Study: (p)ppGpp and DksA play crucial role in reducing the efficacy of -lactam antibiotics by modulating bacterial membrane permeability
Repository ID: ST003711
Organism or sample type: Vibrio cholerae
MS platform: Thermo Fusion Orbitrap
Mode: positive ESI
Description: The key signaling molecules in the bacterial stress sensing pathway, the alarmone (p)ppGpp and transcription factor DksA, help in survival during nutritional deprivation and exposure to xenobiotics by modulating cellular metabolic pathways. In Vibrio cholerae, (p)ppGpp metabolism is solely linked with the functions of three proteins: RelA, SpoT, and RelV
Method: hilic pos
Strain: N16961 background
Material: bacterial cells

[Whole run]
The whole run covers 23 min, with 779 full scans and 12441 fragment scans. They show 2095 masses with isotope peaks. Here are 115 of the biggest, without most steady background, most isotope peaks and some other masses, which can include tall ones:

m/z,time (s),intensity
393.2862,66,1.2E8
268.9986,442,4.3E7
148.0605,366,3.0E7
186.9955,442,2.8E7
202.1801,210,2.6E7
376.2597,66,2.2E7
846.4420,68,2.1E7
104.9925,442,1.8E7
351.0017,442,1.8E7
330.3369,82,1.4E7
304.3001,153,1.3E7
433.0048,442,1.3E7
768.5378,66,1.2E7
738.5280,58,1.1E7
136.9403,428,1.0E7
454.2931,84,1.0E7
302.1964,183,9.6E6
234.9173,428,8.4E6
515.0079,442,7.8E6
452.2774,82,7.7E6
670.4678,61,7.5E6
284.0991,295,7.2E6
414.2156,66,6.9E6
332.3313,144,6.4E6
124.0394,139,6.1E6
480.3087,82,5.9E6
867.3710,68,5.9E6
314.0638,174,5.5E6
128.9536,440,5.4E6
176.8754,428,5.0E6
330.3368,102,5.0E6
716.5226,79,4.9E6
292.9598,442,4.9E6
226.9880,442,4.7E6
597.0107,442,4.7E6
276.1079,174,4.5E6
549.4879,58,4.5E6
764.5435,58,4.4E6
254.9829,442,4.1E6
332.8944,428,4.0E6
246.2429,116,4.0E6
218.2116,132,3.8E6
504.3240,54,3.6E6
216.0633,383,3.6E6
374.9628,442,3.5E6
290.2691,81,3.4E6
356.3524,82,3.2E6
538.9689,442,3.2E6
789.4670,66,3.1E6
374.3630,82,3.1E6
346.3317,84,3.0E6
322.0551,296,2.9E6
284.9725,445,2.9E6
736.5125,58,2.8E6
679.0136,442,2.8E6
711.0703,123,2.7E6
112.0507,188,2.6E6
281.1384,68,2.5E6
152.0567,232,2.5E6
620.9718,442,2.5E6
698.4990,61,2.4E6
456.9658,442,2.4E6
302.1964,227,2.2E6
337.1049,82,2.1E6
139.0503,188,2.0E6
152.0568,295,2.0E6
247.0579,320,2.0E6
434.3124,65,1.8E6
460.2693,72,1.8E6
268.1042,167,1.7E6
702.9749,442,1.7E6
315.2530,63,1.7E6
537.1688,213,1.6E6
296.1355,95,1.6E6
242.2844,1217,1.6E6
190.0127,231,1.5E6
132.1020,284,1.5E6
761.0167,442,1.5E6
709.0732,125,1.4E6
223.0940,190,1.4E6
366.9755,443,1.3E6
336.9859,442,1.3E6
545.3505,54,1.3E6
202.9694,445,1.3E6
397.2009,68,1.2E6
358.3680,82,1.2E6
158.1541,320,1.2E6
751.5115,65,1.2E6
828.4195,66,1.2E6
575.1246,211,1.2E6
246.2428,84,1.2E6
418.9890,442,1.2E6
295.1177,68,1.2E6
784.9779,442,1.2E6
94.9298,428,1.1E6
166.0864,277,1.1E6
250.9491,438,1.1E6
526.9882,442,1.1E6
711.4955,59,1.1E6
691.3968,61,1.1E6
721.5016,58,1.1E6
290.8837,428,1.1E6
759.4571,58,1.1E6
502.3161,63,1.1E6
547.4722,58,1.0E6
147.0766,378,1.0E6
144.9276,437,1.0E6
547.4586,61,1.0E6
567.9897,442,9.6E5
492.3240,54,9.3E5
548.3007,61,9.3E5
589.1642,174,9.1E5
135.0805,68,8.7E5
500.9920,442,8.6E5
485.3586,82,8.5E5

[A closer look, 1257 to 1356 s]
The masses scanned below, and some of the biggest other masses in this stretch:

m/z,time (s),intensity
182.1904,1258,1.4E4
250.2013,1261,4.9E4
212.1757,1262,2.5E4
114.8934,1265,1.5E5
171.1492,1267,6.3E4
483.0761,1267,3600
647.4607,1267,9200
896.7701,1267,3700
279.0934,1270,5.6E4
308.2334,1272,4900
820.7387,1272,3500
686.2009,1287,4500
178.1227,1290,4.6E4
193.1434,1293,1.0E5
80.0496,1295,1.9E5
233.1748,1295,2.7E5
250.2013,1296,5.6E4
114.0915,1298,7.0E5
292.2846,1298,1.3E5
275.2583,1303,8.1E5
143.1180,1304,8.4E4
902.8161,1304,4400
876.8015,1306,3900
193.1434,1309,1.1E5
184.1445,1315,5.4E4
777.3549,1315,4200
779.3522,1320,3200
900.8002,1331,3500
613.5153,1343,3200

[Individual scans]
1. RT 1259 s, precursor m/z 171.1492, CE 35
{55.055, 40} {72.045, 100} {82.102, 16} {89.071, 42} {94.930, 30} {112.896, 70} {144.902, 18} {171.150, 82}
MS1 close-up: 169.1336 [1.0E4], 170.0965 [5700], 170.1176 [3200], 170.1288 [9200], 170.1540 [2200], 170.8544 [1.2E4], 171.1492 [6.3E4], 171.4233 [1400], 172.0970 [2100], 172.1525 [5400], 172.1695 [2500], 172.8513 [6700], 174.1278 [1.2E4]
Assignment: [M+H]+ of C9H18N2O; best candidate, uncertain: 3-Cyclohexyl-1,1-dimethylurea, CN(C)C(=O)NC1CCCCC1.
Peak formulas, by exact mass: 55.055 C4H7+ loss of C5H12N2O; 72.045 C3H6NO+ loss of C6H13N; 89.071 C3H9N2O+ loss of C6H10; 171.150 C9H19N2O+ precursor
Ranked candidates for C9H18N2O [M+H]+: 3-Cyclohexyl-1,1-dimethylurea, CN(C)C(=O)NC1CCCCC1 (0.59); N,N,4,4,6-pentamethyl-5,6-dihydro-1,3-oxazin-2-amine, CC1CC(C)(C)N=C(N(C)C)O1 (0.05); other (0.36)

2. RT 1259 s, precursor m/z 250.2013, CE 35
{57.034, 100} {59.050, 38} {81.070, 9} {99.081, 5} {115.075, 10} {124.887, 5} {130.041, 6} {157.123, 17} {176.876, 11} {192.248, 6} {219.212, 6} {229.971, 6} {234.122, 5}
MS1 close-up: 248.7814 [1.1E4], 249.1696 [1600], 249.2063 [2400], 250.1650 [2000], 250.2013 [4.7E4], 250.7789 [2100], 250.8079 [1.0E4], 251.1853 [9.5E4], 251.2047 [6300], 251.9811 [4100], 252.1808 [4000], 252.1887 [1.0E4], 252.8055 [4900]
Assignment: Ion formula probably C12H28NO4+.
Peak formulas, by exact mass: 57.034 C3H5O+; 59.050 C3H7O+ loss of C9H21NO3; 81.070 C6H9+; 99.081 C6H11O+; 115.075 C6H11O2+; 157.123 C9H17O2+
Ranked candidates for C12H24O4 [M+NH4]+: C=CCOCC(C)OCC(C)OCC(C)O (0.31); 2-[2-(2-prop-2-enoxypropoxy)propoxy]propan-1-ol, C=CCOC(C)COC(C)COC(C)CO (0.05); other (0.64)

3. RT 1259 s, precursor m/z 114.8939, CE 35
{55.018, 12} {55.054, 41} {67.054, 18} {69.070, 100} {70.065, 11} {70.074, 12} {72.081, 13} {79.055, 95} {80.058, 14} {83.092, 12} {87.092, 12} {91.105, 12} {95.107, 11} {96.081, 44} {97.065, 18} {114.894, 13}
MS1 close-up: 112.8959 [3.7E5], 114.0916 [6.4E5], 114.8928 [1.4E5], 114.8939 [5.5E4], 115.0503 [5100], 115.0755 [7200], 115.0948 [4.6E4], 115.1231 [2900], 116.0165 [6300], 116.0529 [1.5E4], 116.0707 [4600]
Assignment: No formula scored well. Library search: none.

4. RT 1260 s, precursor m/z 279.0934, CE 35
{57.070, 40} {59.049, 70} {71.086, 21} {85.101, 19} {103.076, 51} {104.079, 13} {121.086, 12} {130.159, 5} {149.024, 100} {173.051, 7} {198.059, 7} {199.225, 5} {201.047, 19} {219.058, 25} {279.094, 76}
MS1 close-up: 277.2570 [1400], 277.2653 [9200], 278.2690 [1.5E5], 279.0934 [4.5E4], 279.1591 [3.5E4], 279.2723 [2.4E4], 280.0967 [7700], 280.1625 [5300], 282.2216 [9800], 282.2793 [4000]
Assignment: Ion formula probably C18H16OP+. The spectrum may be mixed.

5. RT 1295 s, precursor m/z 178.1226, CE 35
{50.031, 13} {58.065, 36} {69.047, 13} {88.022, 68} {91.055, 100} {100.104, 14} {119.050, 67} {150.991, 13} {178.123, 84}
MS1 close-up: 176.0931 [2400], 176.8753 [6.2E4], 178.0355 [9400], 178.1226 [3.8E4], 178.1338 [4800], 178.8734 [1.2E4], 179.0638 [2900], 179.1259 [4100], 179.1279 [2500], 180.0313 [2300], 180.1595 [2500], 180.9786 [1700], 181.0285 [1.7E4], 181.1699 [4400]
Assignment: The ion is C11H16NO+.
Peak formulas, by exact mass: 58.065 C3H8N+ loss of C8H8O; 91.055 C7H7+ loss of C4H9NO; 119.050 C8H7O+ loss of C3H9N; 178.123 C11H16NO+ precursor
Ranked candidates for C11H16NO [M]+: trimethyl(phenacyl)azanium, C[N+](C)(C)CC(=O)c1ccccc1 (0.52); other (0.48)

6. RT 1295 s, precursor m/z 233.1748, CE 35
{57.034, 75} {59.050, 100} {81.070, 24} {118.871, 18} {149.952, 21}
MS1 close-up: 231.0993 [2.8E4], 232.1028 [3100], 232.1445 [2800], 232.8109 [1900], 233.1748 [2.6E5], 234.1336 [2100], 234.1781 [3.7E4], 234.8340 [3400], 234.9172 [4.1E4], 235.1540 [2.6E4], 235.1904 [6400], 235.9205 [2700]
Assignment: The ion is C12H25O4+.
Peak formulas, by exact mass: 57.034 C3H5O+ loss of C9H20O3; 59.050 C3H7O+ loss of C9H18O3; 81.070 C6H9+
Ranked candidates: Tetrapropylene glycol, CC(O)COC(C)COC(C)COC(C)CO as [M+H-H2O]+ (0.23); CC(CO)OCC(C)OC1(O)CCCCC1 as [M+H]+ (0.08); C=CCOCC(C)OCC(C)OCC(C)O as [M+H]+ (0.04); CC(O)COCCCCCCCCC(=O)O as [M+H]+ (in silico) (0.03); other (0.62)

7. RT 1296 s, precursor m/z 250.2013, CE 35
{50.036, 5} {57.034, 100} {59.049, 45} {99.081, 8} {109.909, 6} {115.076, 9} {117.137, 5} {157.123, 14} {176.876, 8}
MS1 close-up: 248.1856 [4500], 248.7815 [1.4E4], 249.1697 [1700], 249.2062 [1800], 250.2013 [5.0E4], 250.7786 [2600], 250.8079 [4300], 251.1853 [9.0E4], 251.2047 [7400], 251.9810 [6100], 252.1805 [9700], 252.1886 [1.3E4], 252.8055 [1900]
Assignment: Ion formula probably C12H28NO4+.
Peak formulas, by exact mass: 57.034 C3H5O+; 59.049 C3H7O+ loss of C9H21NO3; 99.081 C6H11O+; 115.076 C6H11O2+; 157.123 C9H17O2+

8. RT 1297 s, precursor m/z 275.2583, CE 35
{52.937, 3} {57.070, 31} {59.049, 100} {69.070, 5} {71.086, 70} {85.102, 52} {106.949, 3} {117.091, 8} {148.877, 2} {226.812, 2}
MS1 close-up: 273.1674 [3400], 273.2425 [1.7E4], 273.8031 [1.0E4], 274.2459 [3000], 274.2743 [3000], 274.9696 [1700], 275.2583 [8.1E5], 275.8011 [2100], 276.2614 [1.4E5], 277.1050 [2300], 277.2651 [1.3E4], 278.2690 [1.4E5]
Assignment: Likely formula C16H34O3 ([M+H]+, ion C16H35O3+).
Peak formulas, by exact mass: 57.070 C4H9+; 59.049 C3H7O+; 69.070 C5H9+; 71.086 C5H11+; 85.102 C6H13+ loss of C10H22O3; 117.091 C6H13O2+ loss of C10H22O
Ranked candidates for C16H34O3 [M+H]+: 1-(1-decoxypropan-2-yloxy)propan-2-ol, CCCCCCCCCCOCC(C)OCC(C)O (0.11); CC(C)CCCC(C)CCOCC(C)OCC(C)O (in silico) (0.08); other (0.81)

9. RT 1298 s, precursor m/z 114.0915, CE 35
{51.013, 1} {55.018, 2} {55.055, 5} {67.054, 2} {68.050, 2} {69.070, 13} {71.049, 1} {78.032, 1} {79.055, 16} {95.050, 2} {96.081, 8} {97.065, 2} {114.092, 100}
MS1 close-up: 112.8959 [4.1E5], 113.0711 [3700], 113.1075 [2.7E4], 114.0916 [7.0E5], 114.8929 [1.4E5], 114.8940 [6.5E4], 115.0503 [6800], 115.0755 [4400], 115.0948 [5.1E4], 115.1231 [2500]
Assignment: The ion is C6H12NO+.
Peak formulas, by exact mass: 55.018 C3H3O+ loss of C3H9N; 55.055 C4H7+ loss of C2H5NO; 67.054 C5H7+ loss of CH5NO; 68.050 C4H6N+ loss of C2H6O; 69.070 C5H9+ loss of CH3NO; 71.049 C4H7O+ loss of C2H5N; 79.055 C6H7+ loss of H2O + NH3; 96.081 C6H10N+ loss of H2O; 97.065 C6H9O+ loss of NH3; 114.092 C6H12NO+ precursor

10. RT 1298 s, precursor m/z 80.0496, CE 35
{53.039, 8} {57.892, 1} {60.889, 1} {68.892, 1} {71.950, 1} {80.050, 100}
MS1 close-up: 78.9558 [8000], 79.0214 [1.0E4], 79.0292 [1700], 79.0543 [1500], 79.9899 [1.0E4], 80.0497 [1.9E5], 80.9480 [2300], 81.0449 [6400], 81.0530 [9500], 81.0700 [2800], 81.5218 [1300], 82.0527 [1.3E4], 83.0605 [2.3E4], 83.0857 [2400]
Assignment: The ion is C5H6N+.
Peak formulas, by exact mass: 53.039 C4H5+ loss of HCN; 80.050 C5H6N+ precursor

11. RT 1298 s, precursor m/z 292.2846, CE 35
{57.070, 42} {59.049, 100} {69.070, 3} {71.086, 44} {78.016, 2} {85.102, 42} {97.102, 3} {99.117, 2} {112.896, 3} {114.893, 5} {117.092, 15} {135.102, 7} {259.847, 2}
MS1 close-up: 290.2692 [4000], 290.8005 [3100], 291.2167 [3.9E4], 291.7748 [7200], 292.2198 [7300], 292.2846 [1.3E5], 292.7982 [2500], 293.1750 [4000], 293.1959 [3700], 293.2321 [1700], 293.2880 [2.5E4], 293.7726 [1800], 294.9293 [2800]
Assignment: Likely formula C16H34O3 ([M+NH4]+, ion C16H38NO3+).
Peak formulas, by exact mass: 57.070 C4H9+; 59.049 C3H7O+; 71.086 C5H11+; 85.102 C6H13+; 117.092 C6H13O2+; 135.102 C6H15O3+ loss of C10H23N

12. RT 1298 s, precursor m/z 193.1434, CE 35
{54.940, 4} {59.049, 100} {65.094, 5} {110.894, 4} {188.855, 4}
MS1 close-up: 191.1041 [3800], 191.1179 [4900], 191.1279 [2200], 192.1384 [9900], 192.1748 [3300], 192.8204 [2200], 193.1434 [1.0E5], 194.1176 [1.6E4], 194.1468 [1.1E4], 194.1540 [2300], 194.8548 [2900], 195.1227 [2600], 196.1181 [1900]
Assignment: The ion is C9H21O4+.
Peak formulas, by exact mass: 59.049 C3H7O+ loss of C6H14O3

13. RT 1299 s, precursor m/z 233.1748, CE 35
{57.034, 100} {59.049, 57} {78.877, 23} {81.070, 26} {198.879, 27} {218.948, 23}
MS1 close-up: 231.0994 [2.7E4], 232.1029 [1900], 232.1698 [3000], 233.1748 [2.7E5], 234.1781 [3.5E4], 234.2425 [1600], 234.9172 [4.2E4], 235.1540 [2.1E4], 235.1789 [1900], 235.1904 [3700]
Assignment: The ion is C12H25O4+.
Peak formulas, by exact mass: 57.034 C3H5O+ loss of C9H20O3; 59.049 C3H7O+ loss of C9H18O3; 81.070 C6H9+
Ranked candidates: C=CCOCC(C)OCC(C)OCC(C)O as [M+H]+ (0.05); Tetrapropylene glycol, CC(O)COC(C)COC(C)COC(C)CO as [M+H-H2O]+ (0.05); other (0.90)

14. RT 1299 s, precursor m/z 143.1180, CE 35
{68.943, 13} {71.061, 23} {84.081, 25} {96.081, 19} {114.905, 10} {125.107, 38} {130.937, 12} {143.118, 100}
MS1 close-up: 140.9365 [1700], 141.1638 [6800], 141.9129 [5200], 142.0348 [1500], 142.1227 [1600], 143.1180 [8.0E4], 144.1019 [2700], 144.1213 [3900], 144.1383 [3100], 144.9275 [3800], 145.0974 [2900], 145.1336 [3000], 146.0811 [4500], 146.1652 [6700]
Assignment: Likely formula C7H14N2O ([M+H]+, ion C7H15N2O+).
Peak formulas, by exact mass: 71.061 C3H7N2+ loss of C4H8O; 84.081 C5H10N+ loss of C2H5NO; 96.081 C6H10N+ loss of CH5NO; 125.107 C7H13N2+ loss of H2O; 143.118 C7H15N2O+ precursor

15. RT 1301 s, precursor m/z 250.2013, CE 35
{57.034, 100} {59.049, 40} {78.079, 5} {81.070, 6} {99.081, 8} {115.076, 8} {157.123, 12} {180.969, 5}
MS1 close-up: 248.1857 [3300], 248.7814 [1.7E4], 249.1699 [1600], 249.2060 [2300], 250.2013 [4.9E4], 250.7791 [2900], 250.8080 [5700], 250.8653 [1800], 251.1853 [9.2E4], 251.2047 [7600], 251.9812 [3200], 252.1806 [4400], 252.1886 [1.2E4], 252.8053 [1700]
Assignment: Ion formula probably C12H28NO4+.
Peak formulas, by exact mass: 57.034 C3H5O+; 59.049 C3H7O+ loss of C9H21NO3; 81.070 C6H9+; 99.081 C6H11O+; 115.076 C6H11O2+; 157.123 C9H17O2+

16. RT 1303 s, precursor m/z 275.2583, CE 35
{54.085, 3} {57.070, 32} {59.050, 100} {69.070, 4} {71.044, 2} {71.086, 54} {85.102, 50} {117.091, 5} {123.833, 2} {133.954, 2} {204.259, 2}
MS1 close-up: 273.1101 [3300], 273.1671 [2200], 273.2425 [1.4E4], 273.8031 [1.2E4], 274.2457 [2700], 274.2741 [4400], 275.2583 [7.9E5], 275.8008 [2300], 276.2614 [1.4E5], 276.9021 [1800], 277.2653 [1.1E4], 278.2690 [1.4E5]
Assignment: Likely formula C16H34O3 ([M+H]+, ion C16H35O3+).
Peak formulas, by exact mass: 57.070 C4H9+; 59.050 C3H7O+; 71.086 C5H11+; 85.102 C6H13+ loss of C10H22O3; 117.091 C6H13O2+ loss of C10H22O
Ranked candidates for C16H34O3 [M+H]+: 1-(1-decoxypropan-2-yloxy)propan-2-ol, CCCCCCCCCCOCC(C)OCC(C)O (0.11); CC(C)CCCC(C)CCOCC(C)OCC(C)O (in silico) (0.08); other (0.81)

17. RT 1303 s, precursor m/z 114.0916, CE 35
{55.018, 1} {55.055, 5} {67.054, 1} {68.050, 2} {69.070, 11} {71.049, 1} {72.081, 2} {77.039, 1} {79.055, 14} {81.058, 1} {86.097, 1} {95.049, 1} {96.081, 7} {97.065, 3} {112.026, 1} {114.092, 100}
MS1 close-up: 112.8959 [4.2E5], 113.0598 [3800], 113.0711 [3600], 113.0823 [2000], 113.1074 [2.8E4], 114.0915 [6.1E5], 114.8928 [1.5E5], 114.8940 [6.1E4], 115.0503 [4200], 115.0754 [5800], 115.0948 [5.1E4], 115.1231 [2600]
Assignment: The ion is C6H12NO+.
Peak formulas, by exact mass: 55.018 C3H3O+ loss of C3H9N; 55.055 C4H7+ loss of C2H5NO; 67.054 C5H7+ loss of CH5NO; 68.050 C4H6N+ loss of C2H6O; 69.070 C5H9+ loss of CH3NO; 71.049 C4H7O+ loss of C2H5N; 72.081 C4H10N+ loss of C2H2O; 79.055 C6H7+ loss of H2O + NH3; 86.097 C5H12N+ loss of CO; 96.081 C6H10N+ loss of H2O; 97.065 C6H9O+ loss of NH3; 114.092 C6H12NO+ precursor

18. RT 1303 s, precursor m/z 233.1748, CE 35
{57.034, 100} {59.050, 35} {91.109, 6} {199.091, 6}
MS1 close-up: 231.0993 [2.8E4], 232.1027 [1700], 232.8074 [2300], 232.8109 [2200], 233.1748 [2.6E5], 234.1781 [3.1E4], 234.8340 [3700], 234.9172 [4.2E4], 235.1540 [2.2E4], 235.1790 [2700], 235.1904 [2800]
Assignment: The ion is C12H25O4+.
Peak formulas, by exact mass: 57.034 C3H5O+ loss of C9H20O3; 59.050 C3H7O+ loss of C9H18O3
Ranked candidates: CC=COC(C)COCC(C)OCC(C)O as [M+H]+ (in silico) (0.05); CC=COCC(C)OCC(C)OCC(C)O as [M+H]+ (0.05); Tetrapropylene glycol, CC(O)COC(C)COC(C)COC(C)CO as [M+H-H2O]+ (0.05); 3-[3-(3-prop-2-enoxypropoxy)propoxy]propan-1-ol, C=CCOCCCOCCCOCCCO as [M+H]+ (0.04); other (0.81)

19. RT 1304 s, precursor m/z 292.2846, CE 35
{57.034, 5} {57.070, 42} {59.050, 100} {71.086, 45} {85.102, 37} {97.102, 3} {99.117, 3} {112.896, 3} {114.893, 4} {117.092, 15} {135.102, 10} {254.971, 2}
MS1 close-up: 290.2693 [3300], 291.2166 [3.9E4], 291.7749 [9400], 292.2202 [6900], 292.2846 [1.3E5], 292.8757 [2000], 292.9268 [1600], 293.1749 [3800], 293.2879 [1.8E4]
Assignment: Likely formula C16H34O3 ([M+NH4]+, ion C16H38NO3+).
Peak formulas, by exact mass: 57.034 C3H5O+; 57.070 C4H9+; 59.050 C3H7O+; 71.086 C5H11+; 85.102 C6H13+; 117.092 C6H13O2+; 135.102 C6H15O3+ loss of C10H23N

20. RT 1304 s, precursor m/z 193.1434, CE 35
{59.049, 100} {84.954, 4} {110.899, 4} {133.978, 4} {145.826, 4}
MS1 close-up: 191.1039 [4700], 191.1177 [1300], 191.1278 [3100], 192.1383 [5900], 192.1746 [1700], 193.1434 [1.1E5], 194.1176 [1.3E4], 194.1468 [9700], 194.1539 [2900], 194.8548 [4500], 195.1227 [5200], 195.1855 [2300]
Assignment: The ion is C9H21O4+.
Peak formulas, by exact mass: 59.049 C3H7O+ loss of C6H14O3

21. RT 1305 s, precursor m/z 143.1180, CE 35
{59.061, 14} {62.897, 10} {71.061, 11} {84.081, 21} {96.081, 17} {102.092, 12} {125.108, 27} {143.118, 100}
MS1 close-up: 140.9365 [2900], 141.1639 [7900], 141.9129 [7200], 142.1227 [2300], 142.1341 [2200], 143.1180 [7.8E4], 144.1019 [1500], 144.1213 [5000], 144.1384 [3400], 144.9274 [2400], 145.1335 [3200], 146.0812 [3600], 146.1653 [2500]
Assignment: The ion is C7H15N2O+.
Peak formulas, by exact mass: 59.061 C2H7N2+ loss of C5H8O; 71.061 C3H7N2+ loss of C4H8O; 84.081 C5H10N+ loss of C2H5NO; 96.081 C6H10N+ loss of CH5NO; 102.092 C5H12NO+ loss of C2H3N; 125.108 C7H13N2+ loss of H2O; 143.118 C7H15N2O+ precursor

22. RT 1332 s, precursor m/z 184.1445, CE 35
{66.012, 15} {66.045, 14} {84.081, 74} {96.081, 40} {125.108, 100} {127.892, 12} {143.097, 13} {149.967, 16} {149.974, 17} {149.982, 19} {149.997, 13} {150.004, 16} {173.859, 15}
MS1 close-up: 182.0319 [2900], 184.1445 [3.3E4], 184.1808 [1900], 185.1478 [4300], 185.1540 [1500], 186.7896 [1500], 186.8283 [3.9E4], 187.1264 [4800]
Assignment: The ion is C9H18N3O+. This ion alone may not settle the call.
Peak formulas, by exact mass: 84.081 C5H10N+ loss of C4H8N2O; 96.081 C6H10N+ loss of C3H8N2O; 125.108 C7H13N2+ loss of C2H5NO

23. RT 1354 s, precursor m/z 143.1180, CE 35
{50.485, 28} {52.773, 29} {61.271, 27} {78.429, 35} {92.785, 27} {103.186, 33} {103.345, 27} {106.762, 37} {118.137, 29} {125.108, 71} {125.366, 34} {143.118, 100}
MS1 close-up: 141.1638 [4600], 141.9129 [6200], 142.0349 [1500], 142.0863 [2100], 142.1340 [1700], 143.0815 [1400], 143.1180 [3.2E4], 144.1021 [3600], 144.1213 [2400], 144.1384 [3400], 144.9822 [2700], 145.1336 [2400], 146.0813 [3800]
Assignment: The ion is C7H15N2O+. A better scan would help confirm this. Much of the strong signal is not assigned to this ion.

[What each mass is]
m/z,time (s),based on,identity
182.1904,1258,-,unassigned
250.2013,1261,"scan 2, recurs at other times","tentatively C12H28NO4+ (perhaps background, or a peak's tail)"
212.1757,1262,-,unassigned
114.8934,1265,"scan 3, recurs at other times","unassigned (perhaps background, or a peak's tail)"
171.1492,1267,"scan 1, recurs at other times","tentatively 3-Cyclohexyl-1,1-dimethylurea, C9H18N2O [M+H]+ (perhaps background, or a peak's tail)"
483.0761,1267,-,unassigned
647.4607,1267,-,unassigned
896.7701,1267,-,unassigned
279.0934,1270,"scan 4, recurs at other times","tentatively C18H16OP+ (the spectrum may be mixed) (perhaps background, or a peak's tail)"
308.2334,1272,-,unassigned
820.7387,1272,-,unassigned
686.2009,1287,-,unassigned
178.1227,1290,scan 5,C11H16NO+
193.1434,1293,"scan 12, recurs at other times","C9H21O4+ (perhaps background, or a peak's tail)"
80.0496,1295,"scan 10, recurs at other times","C5H6N+ (perhaps background, or a peak's tail)"
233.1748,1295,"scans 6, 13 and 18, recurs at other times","C12H25O4+ (perhaps background, or a peak's tail)"
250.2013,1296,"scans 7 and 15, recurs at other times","tentatively C12H28NO4+ (perhaps background, or a peak's tail)"
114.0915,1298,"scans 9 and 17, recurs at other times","C6H12NO+ (perhaps background, or a peak's tail)"
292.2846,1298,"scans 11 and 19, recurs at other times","probably C16H34O3 [M+NH4]+ (perhaps background, or a peak's tail)"
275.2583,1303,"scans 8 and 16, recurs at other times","probably C16H34O3 [M+H]+ (perhaps background, or a peak's tail)"
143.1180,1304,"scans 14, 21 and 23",probably C7H14N2O [M+H]+
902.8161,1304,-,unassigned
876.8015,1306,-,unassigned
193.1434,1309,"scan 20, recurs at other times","C9H21O4+ (perhaps background, or a peak's tail)"
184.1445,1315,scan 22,probably C9H18N3O+
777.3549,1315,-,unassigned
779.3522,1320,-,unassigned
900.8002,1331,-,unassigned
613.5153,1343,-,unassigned